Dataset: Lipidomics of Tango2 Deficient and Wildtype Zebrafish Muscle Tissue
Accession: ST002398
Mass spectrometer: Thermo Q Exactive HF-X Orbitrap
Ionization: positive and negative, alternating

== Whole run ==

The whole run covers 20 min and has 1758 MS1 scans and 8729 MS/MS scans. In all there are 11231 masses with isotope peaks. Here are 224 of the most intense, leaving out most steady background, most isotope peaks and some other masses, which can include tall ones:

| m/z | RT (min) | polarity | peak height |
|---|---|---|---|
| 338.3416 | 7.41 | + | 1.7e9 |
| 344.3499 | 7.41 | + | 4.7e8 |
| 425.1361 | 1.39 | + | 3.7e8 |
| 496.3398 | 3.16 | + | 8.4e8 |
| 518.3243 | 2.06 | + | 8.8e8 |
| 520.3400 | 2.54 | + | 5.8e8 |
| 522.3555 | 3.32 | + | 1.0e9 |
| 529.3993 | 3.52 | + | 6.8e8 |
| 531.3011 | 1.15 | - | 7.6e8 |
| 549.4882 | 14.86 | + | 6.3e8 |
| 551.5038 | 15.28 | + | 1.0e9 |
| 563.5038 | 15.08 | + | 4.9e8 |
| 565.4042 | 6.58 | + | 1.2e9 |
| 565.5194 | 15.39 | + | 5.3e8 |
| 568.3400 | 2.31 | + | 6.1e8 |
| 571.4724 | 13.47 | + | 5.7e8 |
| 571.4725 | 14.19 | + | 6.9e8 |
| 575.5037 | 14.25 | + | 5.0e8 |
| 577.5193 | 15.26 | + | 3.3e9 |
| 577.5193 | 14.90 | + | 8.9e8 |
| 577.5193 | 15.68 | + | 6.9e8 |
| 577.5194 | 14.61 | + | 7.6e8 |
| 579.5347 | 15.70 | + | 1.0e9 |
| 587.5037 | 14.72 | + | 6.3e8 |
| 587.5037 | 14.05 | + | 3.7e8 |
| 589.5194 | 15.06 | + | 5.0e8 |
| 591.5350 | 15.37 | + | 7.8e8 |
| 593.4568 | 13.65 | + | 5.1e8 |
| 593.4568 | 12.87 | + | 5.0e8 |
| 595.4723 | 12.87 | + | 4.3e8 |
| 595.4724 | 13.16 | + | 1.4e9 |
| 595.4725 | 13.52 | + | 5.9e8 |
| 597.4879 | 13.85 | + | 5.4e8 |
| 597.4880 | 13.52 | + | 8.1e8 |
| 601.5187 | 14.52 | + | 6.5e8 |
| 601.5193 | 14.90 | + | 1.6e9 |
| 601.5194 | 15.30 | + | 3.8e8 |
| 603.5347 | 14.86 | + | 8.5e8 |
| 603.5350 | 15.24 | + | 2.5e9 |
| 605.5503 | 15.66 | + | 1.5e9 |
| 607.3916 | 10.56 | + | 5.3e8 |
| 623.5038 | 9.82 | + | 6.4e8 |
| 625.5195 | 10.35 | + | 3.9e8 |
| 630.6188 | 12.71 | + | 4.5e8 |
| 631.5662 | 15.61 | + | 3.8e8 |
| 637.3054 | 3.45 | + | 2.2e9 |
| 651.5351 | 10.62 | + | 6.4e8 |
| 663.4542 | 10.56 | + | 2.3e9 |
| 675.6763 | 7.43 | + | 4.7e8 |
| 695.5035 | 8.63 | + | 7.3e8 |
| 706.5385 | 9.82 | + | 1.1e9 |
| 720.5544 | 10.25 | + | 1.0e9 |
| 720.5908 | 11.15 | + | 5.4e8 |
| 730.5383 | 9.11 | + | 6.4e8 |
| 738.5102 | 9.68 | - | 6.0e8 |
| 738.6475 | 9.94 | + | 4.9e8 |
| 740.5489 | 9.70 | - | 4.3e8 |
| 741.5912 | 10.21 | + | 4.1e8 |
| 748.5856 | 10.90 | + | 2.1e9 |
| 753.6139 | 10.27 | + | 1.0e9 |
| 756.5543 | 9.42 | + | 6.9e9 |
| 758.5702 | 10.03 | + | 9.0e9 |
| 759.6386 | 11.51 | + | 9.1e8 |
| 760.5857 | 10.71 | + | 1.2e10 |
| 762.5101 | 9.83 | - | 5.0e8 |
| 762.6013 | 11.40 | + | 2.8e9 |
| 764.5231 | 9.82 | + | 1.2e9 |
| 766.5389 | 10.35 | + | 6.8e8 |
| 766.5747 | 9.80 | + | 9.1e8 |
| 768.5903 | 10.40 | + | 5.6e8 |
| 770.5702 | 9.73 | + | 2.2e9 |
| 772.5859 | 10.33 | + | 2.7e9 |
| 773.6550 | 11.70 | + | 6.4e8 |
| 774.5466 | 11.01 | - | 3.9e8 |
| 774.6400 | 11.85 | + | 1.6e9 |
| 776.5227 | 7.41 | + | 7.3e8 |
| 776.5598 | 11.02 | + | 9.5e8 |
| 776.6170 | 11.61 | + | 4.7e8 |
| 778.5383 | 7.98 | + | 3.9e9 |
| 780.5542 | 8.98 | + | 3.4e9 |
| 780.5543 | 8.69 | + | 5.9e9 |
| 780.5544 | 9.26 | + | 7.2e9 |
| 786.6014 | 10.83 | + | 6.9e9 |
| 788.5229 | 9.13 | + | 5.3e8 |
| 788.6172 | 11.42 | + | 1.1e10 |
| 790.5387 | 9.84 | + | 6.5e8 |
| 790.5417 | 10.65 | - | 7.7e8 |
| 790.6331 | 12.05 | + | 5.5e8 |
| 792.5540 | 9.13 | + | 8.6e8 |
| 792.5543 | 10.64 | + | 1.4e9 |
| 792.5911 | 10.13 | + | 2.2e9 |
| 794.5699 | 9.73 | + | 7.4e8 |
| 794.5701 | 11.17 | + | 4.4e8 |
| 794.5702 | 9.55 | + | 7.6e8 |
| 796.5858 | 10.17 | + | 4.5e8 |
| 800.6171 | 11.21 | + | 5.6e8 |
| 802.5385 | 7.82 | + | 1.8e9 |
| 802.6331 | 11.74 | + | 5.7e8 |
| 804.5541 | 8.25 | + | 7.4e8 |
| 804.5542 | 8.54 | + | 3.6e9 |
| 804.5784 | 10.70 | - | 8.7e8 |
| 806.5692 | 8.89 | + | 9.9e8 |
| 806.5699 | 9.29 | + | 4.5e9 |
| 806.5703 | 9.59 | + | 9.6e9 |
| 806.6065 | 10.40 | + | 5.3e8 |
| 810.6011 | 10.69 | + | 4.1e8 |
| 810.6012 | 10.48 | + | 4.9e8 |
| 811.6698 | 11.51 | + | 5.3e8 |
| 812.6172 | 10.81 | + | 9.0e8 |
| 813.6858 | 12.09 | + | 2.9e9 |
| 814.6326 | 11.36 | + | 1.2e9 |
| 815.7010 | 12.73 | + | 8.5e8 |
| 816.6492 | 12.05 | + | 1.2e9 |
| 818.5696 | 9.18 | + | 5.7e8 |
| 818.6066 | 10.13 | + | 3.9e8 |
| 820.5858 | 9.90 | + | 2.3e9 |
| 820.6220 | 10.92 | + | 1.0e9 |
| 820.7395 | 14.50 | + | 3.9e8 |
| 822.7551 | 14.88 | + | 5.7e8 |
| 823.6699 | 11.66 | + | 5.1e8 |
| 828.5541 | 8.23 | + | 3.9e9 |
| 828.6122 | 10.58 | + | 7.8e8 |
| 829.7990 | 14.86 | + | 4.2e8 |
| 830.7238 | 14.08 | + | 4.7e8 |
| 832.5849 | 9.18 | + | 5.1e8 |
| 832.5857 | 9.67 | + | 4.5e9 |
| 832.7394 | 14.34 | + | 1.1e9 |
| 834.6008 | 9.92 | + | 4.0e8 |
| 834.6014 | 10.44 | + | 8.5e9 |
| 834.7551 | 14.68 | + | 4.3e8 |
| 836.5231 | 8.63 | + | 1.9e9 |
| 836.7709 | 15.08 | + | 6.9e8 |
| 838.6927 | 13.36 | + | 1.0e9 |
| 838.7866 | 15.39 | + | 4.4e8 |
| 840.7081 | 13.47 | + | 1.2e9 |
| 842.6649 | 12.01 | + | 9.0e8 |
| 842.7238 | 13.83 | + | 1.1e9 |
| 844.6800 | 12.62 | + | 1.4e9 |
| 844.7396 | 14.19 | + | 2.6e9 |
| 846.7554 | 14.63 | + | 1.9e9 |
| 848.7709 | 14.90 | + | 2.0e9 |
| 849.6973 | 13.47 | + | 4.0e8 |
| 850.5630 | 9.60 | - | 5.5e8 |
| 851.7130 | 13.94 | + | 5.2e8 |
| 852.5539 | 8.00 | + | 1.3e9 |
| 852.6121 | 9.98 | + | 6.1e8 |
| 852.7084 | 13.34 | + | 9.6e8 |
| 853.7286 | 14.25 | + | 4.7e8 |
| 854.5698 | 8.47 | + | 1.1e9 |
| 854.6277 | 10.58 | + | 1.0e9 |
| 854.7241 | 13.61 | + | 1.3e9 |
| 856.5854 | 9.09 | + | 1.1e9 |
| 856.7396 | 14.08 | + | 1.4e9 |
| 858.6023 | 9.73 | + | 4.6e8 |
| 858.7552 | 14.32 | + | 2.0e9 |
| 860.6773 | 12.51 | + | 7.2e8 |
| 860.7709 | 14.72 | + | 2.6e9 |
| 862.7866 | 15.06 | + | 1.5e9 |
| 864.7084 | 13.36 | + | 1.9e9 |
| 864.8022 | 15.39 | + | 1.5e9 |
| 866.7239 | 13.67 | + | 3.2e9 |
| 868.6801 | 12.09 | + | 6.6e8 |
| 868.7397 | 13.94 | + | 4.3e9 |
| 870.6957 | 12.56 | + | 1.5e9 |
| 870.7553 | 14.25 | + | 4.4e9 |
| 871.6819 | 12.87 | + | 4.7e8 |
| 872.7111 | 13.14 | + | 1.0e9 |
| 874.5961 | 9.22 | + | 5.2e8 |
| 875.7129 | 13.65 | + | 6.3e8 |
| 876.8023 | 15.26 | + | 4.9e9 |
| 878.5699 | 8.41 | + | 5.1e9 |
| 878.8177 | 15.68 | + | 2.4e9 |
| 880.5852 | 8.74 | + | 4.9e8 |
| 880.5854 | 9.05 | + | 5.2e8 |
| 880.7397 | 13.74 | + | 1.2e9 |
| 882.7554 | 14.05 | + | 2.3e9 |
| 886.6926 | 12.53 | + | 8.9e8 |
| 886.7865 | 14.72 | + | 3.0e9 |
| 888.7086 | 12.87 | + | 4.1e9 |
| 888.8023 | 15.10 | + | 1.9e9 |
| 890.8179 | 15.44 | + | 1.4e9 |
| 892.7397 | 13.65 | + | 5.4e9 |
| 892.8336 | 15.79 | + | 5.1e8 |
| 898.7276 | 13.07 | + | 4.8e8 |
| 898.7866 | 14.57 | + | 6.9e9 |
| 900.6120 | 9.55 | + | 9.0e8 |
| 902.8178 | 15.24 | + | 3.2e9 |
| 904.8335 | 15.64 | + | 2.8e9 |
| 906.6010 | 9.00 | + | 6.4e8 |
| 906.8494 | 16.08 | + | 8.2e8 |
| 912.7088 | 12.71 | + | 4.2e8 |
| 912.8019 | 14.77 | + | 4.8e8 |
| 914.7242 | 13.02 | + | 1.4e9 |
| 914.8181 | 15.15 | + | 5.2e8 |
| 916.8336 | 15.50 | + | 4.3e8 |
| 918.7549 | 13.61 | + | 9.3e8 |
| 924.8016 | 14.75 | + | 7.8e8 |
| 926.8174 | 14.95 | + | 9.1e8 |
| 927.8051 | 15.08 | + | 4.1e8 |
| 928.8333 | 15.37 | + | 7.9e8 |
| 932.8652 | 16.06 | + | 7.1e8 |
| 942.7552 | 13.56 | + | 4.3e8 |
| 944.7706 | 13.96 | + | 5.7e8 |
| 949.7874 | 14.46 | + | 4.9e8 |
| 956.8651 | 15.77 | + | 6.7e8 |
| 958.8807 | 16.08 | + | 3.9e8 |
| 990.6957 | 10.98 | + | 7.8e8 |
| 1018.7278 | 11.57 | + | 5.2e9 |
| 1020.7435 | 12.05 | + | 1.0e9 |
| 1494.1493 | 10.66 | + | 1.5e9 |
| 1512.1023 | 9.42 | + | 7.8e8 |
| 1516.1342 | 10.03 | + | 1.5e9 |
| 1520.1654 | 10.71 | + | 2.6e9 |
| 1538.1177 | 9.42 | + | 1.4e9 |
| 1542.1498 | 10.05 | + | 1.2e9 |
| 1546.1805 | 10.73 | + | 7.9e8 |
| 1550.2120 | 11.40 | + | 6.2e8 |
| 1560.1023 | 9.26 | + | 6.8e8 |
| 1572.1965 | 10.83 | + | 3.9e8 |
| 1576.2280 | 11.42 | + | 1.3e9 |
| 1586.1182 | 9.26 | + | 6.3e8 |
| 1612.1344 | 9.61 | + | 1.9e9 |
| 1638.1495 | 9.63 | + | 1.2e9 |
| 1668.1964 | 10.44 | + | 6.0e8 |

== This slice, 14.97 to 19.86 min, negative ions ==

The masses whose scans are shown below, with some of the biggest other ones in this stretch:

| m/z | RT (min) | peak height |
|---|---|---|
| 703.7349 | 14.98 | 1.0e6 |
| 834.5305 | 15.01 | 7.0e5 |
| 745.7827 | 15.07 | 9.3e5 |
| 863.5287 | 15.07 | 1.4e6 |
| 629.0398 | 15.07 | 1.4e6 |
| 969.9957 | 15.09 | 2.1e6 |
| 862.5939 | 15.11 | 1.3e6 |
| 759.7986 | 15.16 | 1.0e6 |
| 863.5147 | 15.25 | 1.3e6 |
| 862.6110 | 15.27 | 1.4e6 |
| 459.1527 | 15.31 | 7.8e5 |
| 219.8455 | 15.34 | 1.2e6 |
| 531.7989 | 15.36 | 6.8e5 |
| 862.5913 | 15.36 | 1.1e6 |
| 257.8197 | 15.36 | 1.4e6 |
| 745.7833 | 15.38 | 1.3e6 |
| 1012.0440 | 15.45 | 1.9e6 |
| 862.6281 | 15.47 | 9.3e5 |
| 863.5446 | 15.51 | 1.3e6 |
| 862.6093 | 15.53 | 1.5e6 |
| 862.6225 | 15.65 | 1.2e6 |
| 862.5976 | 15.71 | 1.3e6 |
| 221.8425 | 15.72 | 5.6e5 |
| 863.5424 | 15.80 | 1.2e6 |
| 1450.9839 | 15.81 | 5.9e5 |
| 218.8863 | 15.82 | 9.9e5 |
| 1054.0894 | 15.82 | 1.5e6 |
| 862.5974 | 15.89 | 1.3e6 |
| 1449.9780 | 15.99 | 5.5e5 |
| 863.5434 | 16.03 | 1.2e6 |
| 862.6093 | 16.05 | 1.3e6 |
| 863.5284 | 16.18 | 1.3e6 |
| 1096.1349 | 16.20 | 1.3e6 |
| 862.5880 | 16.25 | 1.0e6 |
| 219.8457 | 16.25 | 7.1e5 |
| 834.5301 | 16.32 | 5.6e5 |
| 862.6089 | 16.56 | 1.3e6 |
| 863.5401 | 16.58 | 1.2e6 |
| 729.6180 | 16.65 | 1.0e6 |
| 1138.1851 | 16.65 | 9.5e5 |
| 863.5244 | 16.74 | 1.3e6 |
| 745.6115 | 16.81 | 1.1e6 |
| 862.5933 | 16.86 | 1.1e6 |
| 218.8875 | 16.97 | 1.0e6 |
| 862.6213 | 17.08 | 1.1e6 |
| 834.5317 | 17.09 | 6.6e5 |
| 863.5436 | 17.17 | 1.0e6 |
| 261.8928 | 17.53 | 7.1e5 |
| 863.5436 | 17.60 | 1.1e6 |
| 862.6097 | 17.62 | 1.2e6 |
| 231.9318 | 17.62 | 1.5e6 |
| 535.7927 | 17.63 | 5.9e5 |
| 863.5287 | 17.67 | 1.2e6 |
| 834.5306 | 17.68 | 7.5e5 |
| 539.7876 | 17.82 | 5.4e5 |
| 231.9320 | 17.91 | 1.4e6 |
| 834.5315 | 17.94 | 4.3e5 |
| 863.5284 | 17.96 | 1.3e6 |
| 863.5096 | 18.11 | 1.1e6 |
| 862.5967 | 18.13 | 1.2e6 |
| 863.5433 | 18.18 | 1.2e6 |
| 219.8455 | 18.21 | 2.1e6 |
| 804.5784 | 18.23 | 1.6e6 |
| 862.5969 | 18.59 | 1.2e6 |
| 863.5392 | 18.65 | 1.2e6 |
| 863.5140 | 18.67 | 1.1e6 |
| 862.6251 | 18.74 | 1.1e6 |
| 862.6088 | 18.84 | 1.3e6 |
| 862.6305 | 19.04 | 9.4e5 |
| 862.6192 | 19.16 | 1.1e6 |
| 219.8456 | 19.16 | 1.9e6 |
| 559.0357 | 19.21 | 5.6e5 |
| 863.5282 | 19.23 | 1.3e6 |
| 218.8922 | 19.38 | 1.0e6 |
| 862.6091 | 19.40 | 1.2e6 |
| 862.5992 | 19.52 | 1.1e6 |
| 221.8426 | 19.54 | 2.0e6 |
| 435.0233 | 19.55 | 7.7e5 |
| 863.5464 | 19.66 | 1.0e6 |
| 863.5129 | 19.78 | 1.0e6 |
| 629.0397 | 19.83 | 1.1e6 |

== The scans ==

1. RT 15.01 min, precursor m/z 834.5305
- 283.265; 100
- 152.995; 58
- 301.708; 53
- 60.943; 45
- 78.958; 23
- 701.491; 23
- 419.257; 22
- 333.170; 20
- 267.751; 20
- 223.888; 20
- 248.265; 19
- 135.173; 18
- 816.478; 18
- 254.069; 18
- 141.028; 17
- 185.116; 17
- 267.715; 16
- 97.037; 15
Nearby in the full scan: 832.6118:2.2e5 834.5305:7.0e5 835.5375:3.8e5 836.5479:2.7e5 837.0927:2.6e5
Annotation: Likely the lipid PS 40:6 (C46H78NO10P, [M-H]-).

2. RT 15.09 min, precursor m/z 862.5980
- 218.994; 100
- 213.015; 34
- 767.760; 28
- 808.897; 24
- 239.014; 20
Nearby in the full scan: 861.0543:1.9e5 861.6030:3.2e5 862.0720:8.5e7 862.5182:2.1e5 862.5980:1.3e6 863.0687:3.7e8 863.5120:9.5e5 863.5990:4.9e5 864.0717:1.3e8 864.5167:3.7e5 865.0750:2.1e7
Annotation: Ion formula probably C49H85NO9P-. The spectrum may be mixed.

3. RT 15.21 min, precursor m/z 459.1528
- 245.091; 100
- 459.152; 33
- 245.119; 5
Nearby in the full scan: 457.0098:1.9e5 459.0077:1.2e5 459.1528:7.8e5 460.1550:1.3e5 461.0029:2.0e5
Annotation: Formula candidates: C21H23N4O8-, score 0.37. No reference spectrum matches.

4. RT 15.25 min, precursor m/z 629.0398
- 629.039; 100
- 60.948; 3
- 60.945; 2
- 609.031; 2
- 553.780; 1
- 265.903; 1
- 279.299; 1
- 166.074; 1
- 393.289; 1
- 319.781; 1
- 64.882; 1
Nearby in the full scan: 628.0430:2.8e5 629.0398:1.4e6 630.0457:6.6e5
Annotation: Reads as inorganic or metal-containing ion.

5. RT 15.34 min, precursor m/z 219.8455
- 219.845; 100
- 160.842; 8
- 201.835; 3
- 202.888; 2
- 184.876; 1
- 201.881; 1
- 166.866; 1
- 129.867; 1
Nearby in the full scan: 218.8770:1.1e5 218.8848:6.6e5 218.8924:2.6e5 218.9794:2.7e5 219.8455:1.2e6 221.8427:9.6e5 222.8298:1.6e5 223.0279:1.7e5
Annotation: Reads as inorganic or metal-containing ion.

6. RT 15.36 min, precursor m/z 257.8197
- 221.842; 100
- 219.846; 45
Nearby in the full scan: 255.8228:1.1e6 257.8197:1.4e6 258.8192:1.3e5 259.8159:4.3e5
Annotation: Reads as inorganic or metal-containing ion. A better scan would help confirm this.

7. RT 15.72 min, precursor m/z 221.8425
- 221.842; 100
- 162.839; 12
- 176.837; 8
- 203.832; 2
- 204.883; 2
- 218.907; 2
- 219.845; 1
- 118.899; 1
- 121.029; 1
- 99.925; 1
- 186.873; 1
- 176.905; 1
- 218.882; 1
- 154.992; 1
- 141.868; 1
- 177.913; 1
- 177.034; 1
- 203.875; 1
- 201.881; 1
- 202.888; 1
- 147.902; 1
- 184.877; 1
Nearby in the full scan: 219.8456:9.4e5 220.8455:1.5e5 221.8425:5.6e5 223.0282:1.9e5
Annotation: Reads as inorganic or metal-containing ion.

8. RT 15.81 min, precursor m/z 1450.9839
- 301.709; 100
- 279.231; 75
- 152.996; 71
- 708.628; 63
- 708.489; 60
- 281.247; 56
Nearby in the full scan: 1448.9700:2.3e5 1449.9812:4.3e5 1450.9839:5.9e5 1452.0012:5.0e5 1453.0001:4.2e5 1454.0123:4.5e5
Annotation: Ion formula probably C81H143O17P2-. The selected precursor is its M+1 isotope peak.

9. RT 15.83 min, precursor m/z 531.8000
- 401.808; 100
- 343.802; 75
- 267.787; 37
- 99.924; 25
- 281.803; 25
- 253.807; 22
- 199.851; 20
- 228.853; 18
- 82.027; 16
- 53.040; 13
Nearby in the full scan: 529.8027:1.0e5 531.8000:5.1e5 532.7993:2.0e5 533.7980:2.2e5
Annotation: Reads as inorganic or metal-containing ion.

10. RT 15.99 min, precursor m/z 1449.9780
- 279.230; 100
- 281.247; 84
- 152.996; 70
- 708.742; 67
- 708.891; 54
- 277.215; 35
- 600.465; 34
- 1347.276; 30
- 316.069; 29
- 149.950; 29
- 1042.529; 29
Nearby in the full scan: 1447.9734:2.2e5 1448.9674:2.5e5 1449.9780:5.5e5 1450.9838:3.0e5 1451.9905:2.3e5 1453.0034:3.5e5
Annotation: Ion formula probably C81H143O17P2-. A better scan would help confirm this.

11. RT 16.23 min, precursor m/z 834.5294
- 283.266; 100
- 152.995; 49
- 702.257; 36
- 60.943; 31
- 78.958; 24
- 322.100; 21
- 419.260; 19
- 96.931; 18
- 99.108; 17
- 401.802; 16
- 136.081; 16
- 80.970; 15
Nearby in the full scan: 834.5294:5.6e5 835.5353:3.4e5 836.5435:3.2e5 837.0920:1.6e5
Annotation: Ion C46H77NO10P-, likely [M-H]- of C46H78NO10P; structure open.

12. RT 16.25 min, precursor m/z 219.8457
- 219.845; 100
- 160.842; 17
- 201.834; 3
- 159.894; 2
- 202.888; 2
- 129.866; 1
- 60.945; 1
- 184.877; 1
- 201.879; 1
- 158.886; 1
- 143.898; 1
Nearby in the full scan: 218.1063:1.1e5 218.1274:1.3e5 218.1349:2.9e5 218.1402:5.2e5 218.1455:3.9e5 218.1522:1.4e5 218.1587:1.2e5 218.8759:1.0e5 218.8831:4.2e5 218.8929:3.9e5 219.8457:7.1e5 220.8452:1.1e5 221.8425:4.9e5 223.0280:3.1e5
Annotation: Reads as inorganic or metal-containing ion.

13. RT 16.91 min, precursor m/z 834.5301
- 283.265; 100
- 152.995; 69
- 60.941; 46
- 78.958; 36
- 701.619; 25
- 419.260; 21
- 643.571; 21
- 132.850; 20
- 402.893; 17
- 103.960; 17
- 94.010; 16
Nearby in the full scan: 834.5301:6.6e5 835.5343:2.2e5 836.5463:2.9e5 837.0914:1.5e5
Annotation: Ion formula probably C46H77NO10P-.

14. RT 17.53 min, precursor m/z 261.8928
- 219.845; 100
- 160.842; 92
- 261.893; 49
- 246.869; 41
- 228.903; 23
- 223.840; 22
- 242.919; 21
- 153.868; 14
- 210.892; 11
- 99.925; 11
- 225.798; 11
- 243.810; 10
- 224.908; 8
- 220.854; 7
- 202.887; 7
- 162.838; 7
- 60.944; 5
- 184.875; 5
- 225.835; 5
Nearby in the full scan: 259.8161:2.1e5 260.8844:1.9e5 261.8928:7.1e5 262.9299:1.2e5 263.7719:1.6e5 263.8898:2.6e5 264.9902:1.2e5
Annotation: Reads as inorganic or metal-containing ion.

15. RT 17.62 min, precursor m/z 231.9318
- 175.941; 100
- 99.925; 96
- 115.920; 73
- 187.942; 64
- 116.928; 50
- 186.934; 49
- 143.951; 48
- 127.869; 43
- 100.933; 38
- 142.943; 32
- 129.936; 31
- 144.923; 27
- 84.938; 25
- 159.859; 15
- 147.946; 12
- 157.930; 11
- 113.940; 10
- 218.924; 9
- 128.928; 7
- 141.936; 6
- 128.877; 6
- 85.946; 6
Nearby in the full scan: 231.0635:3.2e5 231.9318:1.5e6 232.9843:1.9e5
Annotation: Reads as inorganic or metal-containing ion.

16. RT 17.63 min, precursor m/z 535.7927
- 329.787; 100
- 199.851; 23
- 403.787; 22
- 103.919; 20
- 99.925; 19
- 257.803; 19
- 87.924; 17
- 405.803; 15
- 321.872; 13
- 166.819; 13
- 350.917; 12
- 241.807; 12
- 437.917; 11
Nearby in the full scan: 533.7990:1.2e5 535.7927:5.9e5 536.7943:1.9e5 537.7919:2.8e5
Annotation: Reads as inorganic or metal-containing ion.

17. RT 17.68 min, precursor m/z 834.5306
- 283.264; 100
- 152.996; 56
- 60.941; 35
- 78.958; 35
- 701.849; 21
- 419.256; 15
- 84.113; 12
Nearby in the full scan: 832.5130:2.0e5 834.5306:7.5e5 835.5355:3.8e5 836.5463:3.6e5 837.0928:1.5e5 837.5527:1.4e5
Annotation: Ion C46H77NO10P-, likely [M-H]- of C46H78NO10P; structure open. A better scan would help confirm this.
Annotated peaks: 152.996 = C3H6O5P-; 283.264 = C18H35O2-

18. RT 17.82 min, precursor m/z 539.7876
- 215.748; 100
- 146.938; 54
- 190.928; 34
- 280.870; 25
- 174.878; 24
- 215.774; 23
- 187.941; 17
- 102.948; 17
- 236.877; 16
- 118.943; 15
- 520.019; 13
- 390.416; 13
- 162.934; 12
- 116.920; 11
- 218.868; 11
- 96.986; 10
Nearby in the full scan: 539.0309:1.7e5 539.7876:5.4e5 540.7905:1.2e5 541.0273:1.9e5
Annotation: Reads as inorganic or metal-containing ion.

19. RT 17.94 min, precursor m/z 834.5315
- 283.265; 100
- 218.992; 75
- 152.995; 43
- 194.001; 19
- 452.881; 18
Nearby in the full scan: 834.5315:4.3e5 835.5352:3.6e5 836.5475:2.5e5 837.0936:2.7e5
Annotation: Ion C46H77NO10P-, likely [M-H]- of C46H78NO10P; structure open. A better scan would help confirm this.
Annotated peaks: 194.001 = C8H5NO3P-; 218.992 = C3H8O9P-; 283.265 = C18H35O2-

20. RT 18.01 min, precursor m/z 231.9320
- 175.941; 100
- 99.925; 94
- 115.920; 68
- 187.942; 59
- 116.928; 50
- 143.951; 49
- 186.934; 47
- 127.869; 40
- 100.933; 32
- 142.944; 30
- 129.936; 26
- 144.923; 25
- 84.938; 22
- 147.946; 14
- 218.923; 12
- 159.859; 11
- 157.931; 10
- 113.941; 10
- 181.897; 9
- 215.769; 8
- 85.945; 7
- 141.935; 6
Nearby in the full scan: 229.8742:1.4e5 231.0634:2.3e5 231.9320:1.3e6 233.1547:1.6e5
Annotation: Reads as inorganic or metal-containing ion.

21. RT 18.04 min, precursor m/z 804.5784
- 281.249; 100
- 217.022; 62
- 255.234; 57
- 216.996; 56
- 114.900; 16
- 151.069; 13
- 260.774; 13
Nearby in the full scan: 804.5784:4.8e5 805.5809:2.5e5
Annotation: Likely the lipid PC 34:1 (C42H82NO8P, [M+HCOO]-).
Annotated peaks: 255.234 = C16H31O2-; 281.249 = C18H33O2-

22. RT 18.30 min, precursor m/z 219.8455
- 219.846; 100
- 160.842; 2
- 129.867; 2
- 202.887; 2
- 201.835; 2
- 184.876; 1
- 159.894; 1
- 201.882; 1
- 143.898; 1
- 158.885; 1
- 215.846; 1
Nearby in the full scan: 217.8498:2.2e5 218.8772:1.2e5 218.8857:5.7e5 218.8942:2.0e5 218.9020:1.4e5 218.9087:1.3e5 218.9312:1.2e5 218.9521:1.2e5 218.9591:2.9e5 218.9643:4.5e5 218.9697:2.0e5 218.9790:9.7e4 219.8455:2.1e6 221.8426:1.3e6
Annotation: Reads as inorganic or metal-containing ion.

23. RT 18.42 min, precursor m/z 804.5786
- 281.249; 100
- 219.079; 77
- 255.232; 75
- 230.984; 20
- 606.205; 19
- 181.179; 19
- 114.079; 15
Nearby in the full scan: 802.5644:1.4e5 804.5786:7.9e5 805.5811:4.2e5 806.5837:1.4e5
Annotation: Ion formula probably C43H83NO10P-. A better scan would help confirm this.

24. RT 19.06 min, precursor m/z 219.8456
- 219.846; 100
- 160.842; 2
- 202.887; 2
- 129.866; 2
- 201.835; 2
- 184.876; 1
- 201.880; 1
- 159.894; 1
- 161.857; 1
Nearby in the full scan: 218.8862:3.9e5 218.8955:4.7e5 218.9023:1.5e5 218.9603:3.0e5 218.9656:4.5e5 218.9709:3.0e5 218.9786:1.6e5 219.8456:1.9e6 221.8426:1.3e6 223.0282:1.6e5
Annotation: Reads as inorganic or metal-containing ion.

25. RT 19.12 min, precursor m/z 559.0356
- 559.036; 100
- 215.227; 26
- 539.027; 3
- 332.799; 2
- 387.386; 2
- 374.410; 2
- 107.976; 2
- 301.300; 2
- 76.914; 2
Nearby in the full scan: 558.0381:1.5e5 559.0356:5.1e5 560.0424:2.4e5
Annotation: Reads as inorganic or metal-containing ion. A better scan would help confirm this.

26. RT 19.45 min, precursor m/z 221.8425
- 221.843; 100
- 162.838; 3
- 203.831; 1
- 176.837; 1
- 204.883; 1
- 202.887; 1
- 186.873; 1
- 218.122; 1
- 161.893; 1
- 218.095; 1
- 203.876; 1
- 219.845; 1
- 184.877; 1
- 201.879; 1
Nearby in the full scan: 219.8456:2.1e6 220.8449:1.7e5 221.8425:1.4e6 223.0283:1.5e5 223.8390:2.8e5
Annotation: Reads as inorganic or metal-containing ion.

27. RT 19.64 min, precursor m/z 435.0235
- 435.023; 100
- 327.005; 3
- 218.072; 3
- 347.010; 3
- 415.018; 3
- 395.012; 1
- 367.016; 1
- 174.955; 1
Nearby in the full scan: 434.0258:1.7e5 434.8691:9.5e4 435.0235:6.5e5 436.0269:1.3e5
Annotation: Ion formula probably C16H13BrFN6O3-.

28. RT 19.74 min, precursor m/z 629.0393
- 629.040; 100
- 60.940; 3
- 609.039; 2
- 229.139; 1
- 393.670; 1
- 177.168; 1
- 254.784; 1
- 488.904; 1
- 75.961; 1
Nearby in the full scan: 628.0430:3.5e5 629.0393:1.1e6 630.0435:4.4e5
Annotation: Reads as inorganic or metal-containing ion.

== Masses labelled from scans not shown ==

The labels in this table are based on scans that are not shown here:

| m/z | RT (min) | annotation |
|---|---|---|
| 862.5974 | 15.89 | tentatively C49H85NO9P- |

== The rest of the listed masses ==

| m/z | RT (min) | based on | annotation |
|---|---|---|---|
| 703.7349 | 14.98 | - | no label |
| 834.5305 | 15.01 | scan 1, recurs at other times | likely PS 40:6, C46H78NO10P [M-H]- (perhaps background, or a peak's tail) |
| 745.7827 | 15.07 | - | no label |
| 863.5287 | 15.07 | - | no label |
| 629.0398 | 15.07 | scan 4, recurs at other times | probably an inorganic or metal-containing ion (perhaps background, or a peak's tail) |
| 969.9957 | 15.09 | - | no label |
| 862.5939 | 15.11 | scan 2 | tentatively C49H85NO9P- (the spectrum may be mixed) |
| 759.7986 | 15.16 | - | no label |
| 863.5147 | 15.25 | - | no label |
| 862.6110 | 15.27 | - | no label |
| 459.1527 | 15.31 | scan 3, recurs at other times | no label (perhaps background, or a peak's tail) |
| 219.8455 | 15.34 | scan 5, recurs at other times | probably an inorganic or metal-containing ion (perhaps background, or a peak's tail) |
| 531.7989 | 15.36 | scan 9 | probably an inorganic or metal-containing ion |
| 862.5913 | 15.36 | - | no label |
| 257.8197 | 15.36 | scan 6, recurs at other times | probably an inorganic or metal-containing ion (perhaps background, or a peak's tail) |
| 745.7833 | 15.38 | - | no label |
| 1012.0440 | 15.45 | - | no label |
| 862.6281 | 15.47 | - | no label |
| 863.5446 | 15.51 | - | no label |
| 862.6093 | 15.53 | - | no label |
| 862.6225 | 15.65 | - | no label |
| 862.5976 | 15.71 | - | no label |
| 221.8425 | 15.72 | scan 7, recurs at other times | probably an inorganic or metal-containing ion (perhaps background, or a peak's tail) |
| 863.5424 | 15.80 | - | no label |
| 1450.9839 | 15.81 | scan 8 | perhaps an isotope peak of C81H143O17P2- |
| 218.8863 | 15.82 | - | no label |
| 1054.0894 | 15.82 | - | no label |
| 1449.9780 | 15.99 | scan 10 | tentatively C81H143O17P2- |
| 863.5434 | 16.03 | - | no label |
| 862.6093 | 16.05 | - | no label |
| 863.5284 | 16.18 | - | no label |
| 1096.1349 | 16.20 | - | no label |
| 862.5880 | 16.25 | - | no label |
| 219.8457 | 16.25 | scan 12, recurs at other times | probably an inorganic or metal-containing ion (perhaps background, or a peak's tail) |
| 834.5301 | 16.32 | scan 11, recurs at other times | probably C46H78NO10P [M-H]- (perhaps background, or a peak's tail) |
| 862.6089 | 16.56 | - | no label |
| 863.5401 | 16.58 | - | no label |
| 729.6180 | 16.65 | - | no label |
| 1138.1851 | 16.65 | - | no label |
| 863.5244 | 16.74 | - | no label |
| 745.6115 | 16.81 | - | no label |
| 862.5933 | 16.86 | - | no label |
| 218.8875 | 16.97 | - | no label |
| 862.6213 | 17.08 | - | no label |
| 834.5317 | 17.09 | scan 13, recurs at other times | tentatively C46H77NO10P- (perhaps background, or a peak's tail) |
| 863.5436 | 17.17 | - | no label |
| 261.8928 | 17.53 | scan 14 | probably an inorganic or metal-containing ion |
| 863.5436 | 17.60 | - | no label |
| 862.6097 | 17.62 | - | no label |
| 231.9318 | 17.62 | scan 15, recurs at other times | probably an inorganic or metal-containing ion (perhaps background, or a peak's tail) |
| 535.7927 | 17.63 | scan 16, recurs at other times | probably an inorganic or metal-containing ion (perhaps background, or a peak's tail) |
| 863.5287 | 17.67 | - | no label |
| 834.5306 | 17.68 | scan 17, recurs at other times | probably C46H78NO10P [M-H]- (perhaps background, or a peak's tail) |
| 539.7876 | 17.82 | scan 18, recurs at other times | probably an inorganic or metal-containing ion (perhaps background, or a peak's tail) |
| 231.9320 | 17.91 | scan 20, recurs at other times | probably an inorganic or metal-containing ion (perhaps background, or a peak's tail) |
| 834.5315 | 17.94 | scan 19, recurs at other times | probably C46H78NO10P [M-H]- (perhaps background, or a peak's tail) |
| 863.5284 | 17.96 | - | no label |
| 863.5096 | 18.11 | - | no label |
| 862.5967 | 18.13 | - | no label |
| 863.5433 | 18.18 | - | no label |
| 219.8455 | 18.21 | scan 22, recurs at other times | probably an inorganic or metal-containing ion (perhaps background, or a peak's tail) |
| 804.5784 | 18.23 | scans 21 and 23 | likely PC 34:1, C42H82NO8P [M+HCOO]- |
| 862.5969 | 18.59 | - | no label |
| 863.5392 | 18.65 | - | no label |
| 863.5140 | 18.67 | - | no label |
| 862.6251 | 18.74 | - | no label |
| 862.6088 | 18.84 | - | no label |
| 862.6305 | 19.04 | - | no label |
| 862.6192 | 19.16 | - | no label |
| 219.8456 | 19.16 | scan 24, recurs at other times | probably an inorganic or metal-containing ion (perhaps background, or a peak's tail) |
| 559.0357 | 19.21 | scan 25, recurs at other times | probably an inorganic or metal-containing ion (perhaps background, or a peak's tail) |
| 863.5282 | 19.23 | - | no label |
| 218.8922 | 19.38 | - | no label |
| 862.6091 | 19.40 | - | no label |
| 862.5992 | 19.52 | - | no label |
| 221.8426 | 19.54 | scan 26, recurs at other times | probably an inorganic or metal-containing ion (perhaps background, or a peak's tail) |
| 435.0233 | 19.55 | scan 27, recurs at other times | tentatively C16H13BrFN6O3- (perhaps background, or a peak's tail) |
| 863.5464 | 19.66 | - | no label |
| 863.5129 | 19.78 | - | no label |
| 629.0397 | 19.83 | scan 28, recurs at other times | probably an inorganic or metal-containing ion (perhaps background, or a peak's tail) |